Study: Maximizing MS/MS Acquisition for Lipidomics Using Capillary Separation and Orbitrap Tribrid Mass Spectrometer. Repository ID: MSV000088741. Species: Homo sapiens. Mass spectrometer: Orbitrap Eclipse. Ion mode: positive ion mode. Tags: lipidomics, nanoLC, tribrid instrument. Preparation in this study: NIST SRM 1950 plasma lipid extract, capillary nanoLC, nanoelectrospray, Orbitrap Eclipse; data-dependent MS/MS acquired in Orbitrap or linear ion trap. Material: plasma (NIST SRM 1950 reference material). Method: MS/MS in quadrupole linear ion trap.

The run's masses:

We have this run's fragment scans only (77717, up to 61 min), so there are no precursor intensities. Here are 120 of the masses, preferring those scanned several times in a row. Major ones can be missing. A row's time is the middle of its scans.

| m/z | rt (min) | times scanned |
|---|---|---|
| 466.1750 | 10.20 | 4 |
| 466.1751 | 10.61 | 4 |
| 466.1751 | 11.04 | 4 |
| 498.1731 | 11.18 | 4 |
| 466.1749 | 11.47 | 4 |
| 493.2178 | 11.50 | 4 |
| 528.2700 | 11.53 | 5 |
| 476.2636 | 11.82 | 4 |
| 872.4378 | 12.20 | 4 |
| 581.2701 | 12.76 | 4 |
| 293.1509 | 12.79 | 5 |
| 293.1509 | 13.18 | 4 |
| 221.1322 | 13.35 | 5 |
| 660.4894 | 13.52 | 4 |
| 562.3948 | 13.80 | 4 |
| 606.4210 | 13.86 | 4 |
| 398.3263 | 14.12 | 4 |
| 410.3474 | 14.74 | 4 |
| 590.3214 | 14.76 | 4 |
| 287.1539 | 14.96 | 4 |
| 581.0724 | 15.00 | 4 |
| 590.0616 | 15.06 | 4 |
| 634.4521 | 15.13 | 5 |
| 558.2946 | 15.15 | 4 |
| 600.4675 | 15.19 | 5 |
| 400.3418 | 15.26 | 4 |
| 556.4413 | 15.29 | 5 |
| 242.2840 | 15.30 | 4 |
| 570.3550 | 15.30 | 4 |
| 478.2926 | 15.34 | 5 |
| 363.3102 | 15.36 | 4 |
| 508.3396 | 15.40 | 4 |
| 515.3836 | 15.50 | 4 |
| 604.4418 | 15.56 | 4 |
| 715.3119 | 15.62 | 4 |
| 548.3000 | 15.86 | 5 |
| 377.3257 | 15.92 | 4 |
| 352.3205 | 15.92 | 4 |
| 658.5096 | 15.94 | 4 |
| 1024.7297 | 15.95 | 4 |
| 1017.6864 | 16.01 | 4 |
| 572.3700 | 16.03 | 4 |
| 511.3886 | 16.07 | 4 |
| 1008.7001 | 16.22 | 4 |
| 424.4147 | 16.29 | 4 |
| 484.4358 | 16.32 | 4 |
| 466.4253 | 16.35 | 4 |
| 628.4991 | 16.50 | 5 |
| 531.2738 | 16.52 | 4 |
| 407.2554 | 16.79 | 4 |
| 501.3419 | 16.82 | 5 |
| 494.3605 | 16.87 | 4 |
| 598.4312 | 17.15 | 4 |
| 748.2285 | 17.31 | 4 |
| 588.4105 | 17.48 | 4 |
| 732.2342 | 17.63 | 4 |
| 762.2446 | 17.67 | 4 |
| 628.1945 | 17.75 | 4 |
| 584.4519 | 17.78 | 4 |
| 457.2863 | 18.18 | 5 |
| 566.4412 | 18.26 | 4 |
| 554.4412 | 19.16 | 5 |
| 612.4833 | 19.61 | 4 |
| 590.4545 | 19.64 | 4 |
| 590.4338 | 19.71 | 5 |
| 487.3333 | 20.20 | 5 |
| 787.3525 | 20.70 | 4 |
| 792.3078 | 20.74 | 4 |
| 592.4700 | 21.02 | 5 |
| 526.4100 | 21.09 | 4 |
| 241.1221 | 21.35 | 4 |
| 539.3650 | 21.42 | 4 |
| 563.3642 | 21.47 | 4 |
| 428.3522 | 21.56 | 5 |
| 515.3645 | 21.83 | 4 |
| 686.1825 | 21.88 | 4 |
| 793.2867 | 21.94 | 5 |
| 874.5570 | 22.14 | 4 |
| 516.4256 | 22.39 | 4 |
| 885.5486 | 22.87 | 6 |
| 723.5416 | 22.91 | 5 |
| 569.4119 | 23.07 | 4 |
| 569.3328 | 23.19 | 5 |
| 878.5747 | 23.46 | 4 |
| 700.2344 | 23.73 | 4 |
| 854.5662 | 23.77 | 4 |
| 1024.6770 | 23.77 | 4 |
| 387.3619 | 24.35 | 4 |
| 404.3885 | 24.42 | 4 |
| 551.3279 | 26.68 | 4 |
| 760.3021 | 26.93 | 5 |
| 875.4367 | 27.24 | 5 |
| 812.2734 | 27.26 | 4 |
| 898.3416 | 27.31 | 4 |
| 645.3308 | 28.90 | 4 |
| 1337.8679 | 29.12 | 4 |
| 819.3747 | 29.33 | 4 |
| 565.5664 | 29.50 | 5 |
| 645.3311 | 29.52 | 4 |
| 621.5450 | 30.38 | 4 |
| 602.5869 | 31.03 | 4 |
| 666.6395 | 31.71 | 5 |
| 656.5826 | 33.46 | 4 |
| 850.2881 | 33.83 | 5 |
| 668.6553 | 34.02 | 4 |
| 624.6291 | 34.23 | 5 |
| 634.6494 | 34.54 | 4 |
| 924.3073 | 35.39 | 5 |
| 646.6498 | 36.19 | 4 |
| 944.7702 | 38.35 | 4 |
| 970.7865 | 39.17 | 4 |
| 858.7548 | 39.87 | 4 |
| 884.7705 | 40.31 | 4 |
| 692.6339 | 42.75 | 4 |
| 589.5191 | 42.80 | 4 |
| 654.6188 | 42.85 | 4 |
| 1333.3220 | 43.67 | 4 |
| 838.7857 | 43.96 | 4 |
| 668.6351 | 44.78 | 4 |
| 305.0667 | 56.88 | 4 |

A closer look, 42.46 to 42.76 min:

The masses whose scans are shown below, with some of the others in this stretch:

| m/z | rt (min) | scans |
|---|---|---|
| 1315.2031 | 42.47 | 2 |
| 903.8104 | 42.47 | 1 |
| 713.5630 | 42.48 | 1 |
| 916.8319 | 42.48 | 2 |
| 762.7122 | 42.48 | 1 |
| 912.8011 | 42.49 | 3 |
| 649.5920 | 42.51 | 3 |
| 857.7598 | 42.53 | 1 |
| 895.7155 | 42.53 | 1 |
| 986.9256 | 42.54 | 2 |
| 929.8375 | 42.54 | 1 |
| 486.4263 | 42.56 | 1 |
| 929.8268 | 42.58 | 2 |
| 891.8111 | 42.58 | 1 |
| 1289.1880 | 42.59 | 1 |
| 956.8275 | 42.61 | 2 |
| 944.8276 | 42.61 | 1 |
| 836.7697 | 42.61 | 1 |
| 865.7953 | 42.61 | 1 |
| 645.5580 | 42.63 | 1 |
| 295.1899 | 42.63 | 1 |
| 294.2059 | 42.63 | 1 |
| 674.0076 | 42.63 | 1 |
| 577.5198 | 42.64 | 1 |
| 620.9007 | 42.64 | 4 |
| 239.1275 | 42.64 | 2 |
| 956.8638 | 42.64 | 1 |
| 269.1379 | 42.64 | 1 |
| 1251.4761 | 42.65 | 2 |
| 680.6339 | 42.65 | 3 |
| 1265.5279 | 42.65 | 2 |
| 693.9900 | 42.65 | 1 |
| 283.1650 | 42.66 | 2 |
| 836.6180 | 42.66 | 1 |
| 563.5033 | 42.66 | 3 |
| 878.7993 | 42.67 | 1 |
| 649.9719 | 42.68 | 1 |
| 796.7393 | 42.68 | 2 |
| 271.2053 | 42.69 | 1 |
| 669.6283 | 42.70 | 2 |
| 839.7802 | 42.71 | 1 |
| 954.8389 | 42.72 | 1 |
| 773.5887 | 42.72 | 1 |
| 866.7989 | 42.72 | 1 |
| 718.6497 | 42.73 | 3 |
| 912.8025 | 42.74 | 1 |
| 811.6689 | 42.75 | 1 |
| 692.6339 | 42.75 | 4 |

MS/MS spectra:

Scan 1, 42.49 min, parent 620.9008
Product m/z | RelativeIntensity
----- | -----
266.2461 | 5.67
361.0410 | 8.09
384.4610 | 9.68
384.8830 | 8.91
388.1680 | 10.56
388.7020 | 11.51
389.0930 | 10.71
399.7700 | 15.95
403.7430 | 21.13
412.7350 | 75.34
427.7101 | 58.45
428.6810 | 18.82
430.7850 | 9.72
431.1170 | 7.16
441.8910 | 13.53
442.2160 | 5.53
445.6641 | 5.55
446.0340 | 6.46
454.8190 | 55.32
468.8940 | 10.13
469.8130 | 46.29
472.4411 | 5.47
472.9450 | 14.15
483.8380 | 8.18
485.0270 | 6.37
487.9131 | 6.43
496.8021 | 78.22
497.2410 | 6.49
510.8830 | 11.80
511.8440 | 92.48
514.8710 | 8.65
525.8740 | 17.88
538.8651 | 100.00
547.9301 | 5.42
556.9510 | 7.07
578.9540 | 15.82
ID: Likely inorganic or metal-containing ion.

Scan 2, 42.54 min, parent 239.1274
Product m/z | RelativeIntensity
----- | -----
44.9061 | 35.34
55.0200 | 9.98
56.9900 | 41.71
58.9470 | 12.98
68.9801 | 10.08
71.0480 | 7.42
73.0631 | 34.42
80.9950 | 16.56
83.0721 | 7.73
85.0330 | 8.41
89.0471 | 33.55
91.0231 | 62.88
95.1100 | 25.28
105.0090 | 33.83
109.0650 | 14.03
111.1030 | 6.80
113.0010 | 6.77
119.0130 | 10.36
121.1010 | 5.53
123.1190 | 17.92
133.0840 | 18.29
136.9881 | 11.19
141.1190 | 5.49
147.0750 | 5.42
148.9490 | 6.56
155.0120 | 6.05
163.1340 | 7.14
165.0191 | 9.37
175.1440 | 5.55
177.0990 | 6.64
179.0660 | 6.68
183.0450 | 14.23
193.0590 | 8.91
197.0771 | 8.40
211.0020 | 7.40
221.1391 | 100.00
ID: Tentative composition C13H19O4+. A better scan would help confirm this. Much of the strong signal is not assigned to this ion.

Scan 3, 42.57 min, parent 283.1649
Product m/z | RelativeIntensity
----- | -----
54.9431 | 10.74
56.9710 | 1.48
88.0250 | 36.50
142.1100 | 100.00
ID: Tentative composition C14H23N2O4+. A better scan would help confirm this.
Candidates for C7H11NO2 [2M+H]+, with the chance of each:
  1-morpholin-4-ylprop-2-en-1-one, C=CC(=O)N1CCOCC1: 24%
  none of these: 76%

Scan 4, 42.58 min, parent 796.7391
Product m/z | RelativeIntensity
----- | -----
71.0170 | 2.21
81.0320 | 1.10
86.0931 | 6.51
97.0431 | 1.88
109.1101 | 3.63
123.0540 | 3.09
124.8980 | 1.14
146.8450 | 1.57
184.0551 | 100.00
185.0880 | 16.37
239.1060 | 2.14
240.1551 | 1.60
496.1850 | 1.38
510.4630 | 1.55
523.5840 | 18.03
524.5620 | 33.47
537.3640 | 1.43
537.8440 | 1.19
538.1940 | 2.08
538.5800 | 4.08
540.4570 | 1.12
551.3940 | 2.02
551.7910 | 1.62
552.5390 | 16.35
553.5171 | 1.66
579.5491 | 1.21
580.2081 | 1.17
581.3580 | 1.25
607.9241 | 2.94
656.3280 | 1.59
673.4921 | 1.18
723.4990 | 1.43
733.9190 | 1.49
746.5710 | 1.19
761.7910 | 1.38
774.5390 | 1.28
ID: Tentative composition C49H98NO6+. Much of the strong signal is not assigned to this ion.

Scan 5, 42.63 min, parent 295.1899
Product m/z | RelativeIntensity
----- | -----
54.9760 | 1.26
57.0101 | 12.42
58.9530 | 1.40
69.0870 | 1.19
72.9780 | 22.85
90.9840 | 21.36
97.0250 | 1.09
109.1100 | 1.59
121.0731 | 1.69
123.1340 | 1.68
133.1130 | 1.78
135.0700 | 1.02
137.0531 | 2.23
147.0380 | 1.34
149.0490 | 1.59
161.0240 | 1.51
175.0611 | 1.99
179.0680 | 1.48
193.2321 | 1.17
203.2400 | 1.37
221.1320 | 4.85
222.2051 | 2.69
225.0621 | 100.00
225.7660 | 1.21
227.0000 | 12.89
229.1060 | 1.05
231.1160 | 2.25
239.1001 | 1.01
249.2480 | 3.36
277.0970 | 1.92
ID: Tentative composition C17H27O4+. This ion alone may not settle the call. Much of the strong signal is not assigned to this ion.

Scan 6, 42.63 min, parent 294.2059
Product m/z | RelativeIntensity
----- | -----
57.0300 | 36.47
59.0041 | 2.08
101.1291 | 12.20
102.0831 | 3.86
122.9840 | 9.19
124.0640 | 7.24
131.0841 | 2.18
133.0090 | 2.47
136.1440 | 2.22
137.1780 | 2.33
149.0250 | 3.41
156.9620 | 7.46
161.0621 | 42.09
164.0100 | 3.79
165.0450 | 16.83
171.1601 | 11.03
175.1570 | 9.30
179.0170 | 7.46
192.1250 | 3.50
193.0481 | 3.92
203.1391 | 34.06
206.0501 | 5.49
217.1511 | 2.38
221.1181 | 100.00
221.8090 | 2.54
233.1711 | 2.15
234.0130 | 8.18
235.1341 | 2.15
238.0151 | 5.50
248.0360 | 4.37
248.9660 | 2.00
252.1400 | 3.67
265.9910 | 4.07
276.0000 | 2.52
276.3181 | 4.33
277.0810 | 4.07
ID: Tentative composition C17H28NO3+. A better scan would help confirm this. Much of the strong signal is not assigned to this ion.

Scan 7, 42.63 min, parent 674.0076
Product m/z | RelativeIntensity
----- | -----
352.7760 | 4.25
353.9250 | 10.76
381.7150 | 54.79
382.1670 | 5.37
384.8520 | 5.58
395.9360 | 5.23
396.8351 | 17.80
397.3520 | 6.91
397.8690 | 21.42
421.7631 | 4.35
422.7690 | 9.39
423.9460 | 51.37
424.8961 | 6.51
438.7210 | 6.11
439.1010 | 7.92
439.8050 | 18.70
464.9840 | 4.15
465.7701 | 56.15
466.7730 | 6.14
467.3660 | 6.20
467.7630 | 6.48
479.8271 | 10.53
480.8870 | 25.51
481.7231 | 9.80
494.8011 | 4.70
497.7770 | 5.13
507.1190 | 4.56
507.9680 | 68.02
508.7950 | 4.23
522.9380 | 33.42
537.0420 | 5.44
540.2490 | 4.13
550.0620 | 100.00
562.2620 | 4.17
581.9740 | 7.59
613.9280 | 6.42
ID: Likely inorganic or metal-containing ion.

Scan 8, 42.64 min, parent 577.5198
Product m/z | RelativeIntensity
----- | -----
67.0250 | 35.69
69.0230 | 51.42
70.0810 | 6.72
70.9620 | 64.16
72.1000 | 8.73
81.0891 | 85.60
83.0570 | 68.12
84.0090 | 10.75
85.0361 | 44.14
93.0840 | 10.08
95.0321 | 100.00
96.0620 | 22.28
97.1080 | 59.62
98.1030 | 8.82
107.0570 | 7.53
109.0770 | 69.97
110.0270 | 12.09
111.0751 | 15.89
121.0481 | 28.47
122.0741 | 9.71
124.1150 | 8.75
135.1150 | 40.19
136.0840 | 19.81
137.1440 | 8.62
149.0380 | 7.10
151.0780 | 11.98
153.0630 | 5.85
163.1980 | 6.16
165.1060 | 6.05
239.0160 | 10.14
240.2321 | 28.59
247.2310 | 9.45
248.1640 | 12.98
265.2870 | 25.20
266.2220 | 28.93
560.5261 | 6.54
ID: Tentative composition C37H69O4+. A better scan would help confirm this. Much of the strong signal is not assigned to this ion.

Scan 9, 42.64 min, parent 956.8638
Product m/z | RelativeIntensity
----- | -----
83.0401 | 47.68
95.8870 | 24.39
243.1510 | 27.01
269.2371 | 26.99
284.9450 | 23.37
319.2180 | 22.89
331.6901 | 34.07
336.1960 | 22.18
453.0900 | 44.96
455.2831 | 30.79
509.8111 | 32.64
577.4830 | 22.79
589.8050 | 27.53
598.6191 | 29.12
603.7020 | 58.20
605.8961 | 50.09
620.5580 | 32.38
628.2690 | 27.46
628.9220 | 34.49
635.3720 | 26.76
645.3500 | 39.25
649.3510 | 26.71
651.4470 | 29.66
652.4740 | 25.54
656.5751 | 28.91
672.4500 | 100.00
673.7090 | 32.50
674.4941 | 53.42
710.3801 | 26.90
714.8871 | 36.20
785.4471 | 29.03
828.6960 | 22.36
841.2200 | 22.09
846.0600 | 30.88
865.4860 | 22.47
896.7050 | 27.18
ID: Tentative composition C61H114NO6+.

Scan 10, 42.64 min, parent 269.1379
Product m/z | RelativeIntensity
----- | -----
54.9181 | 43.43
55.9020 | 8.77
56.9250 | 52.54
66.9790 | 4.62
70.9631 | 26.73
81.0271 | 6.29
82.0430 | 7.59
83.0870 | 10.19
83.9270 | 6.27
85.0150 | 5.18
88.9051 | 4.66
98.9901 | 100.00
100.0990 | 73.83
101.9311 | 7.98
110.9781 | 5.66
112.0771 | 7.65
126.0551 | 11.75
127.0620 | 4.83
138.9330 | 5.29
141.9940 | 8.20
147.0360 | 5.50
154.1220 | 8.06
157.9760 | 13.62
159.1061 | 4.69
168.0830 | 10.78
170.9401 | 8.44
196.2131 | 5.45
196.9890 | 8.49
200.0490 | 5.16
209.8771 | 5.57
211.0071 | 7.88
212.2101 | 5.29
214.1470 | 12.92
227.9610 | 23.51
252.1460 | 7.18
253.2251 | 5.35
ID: No formula scored well. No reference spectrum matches.

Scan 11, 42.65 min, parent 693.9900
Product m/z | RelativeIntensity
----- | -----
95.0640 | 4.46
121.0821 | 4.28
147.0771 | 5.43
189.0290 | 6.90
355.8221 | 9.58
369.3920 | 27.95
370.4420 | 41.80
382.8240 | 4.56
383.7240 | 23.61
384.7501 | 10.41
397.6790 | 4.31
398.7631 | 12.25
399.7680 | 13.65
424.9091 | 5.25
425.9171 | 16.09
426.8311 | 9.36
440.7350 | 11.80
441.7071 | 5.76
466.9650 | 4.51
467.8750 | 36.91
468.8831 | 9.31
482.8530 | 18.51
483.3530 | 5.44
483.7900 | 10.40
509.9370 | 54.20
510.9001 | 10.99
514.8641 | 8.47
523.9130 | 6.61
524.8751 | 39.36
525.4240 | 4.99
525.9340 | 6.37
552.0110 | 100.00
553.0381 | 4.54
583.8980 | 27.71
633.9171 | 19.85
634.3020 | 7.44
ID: Likely inorganic or metal-containing ion.

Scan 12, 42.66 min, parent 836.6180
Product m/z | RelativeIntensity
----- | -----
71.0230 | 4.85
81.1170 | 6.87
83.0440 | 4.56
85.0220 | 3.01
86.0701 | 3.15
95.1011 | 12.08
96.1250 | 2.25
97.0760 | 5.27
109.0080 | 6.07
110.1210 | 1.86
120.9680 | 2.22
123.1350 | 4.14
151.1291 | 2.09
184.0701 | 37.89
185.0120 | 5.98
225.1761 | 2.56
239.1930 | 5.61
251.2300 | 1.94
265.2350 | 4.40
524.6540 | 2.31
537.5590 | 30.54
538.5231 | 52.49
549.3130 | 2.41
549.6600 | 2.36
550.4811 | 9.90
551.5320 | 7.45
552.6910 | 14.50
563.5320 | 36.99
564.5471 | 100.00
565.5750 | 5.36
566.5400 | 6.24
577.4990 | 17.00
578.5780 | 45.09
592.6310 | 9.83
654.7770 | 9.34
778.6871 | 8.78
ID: Tentatively the lipid PC 40:5 (C48H86NO8P, [M+H]+).
Assigned peaks:
  564.5471 C40H70N+
  550.4811 C34H64NO4+
  537.5590 C36H73O2+

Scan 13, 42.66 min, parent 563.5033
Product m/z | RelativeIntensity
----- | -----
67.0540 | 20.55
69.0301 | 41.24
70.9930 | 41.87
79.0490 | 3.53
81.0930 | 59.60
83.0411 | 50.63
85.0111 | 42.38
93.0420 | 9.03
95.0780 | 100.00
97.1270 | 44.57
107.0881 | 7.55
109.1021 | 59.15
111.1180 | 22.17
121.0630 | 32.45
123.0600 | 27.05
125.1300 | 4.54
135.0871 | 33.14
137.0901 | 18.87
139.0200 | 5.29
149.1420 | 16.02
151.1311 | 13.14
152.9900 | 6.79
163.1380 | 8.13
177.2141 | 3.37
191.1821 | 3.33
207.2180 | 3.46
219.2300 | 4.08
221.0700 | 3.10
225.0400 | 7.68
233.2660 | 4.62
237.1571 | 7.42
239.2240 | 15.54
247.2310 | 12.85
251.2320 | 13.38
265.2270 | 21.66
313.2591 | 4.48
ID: Tentative composition C36H67O4+. A better scan would help confirm this.

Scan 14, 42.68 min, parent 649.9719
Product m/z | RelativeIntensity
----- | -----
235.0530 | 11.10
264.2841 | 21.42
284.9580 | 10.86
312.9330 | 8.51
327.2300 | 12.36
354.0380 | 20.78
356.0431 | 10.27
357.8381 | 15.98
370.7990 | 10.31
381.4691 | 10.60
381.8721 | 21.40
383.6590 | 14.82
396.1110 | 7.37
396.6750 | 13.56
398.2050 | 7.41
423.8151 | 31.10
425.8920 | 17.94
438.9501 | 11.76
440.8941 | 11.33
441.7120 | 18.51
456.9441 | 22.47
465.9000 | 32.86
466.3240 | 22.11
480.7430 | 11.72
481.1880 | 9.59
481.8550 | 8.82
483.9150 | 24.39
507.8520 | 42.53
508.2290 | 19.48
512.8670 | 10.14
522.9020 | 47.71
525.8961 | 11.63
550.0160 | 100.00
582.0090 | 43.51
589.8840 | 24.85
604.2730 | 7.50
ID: Likely inorganic or metal-containing ion.

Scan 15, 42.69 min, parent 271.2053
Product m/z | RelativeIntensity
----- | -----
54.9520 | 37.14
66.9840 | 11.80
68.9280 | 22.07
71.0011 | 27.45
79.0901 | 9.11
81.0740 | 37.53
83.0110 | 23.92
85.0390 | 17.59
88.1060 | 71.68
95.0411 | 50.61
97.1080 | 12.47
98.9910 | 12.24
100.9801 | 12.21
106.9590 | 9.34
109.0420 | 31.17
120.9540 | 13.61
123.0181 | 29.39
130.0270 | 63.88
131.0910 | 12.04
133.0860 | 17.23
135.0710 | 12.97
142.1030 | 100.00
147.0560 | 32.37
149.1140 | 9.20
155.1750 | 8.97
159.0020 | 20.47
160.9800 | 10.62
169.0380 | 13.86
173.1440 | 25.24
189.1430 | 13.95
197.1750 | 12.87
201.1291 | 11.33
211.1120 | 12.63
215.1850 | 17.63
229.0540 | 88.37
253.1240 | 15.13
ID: No formula scored well. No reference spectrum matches.

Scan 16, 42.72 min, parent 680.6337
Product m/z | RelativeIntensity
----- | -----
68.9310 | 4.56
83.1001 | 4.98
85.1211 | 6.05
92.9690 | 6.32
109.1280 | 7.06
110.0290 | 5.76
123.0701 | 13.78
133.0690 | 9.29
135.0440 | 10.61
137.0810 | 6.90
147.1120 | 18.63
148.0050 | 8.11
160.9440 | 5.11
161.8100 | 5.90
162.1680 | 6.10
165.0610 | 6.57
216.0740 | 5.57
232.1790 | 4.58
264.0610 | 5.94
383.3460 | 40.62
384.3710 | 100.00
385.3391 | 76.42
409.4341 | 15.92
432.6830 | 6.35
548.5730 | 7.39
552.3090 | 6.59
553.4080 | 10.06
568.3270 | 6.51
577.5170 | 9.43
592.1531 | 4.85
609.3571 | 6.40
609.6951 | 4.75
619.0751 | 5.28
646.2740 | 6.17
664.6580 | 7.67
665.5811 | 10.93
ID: Tentative composition C46H82NO2+. Much of the strong signal is not assigned to this ion.

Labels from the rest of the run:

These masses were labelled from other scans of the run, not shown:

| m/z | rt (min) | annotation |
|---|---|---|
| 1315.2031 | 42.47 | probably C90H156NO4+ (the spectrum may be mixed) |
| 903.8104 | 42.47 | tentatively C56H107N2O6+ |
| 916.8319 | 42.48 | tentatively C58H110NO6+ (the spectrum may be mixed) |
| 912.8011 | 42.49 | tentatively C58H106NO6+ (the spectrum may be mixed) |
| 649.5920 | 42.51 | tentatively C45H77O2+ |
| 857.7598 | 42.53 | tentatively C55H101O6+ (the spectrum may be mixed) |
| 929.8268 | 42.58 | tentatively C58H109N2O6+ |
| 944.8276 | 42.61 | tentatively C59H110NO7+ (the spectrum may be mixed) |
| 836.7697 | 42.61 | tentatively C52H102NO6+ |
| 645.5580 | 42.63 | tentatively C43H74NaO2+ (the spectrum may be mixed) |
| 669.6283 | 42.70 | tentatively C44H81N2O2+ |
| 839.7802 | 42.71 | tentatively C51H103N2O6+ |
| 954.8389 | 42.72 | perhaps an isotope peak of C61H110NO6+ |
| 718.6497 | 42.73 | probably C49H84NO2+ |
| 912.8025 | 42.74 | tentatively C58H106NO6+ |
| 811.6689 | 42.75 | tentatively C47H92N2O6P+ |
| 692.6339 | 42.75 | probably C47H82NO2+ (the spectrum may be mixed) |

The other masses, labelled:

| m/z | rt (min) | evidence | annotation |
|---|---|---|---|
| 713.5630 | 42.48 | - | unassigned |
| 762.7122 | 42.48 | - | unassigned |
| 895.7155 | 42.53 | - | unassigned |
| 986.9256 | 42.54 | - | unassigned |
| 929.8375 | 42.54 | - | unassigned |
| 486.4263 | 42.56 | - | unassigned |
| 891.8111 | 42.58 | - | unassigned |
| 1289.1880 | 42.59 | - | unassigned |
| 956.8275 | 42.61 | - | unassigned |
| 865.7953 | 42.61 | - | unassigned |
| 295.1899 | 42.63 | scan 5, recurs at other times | tentatively C17H27O4+ (the spectrum may be mixed) (perhaps background, or a peak's tail) |
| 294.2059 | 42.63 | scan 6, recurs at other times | tentatively C17H28NO3+ (the spectrum may be mixed) (perhaps background, or a peak's tail) |
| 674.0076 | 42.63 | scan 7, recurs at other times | probably an inorganic or metal-containing ion (perhaps background, or a peak's tail) |
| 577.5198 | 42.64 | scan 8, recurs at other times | tentatively C37H69O4+ (the spectrum may be mixed) (perhaps background, or a peak's tail) |
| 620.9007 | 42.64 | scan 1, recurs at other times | probably an inorganic or metal-containing ion (perhaps background, or a peak's tail) |
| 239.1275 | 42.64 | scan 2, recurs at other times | tentatively C13H19O4+ (the spectrum may be mixed) (perhaps background, or a peak's tail) |
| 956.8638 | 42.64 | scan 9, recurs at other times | tentatively C61H114NO6+ (perhaps background, or a peak's tail) |
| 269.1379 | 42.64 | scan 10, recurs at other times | unassigned (perhaps background, or a peak's tail) |
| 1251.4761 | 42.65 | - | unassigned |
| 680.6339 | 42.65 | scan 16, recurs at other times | tentatively C46H82NO2+ (the spectrum may be mixed) (perhaps background, or a peak's tail) |
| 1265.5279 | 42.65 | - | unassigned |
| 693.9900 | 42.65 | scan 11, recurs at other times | probably an inorganic or metal-containing ion (perhaps background, or a peak's tail) |
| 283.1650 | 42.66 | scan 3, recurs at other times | tentatively C14H23N2O4+ (perhaps background, or a peak's tail) |
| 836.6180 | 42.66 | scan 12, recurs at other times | tentatively PC 40:5, C48H86NO8P [M+H]+ (perhaps background, or a peak's tail) |
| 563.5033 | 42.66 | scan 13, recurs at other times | tentatively C36H67O4+ (perhaps background, or a peak's tail) |
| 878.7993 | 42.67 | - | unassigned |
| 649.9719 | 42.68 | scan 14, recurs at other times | probably an inorganic or metal-containing ion (perhaps background, or a peak's tail) |
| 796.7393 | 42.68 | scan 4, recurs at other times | tentatively C49H98NO6+ (the spectrum may be mixed) (perhaps background, or a peak's tail) |
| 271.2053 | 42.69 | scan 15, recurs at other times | unassigned (perhaps background, or a peak's tail) |
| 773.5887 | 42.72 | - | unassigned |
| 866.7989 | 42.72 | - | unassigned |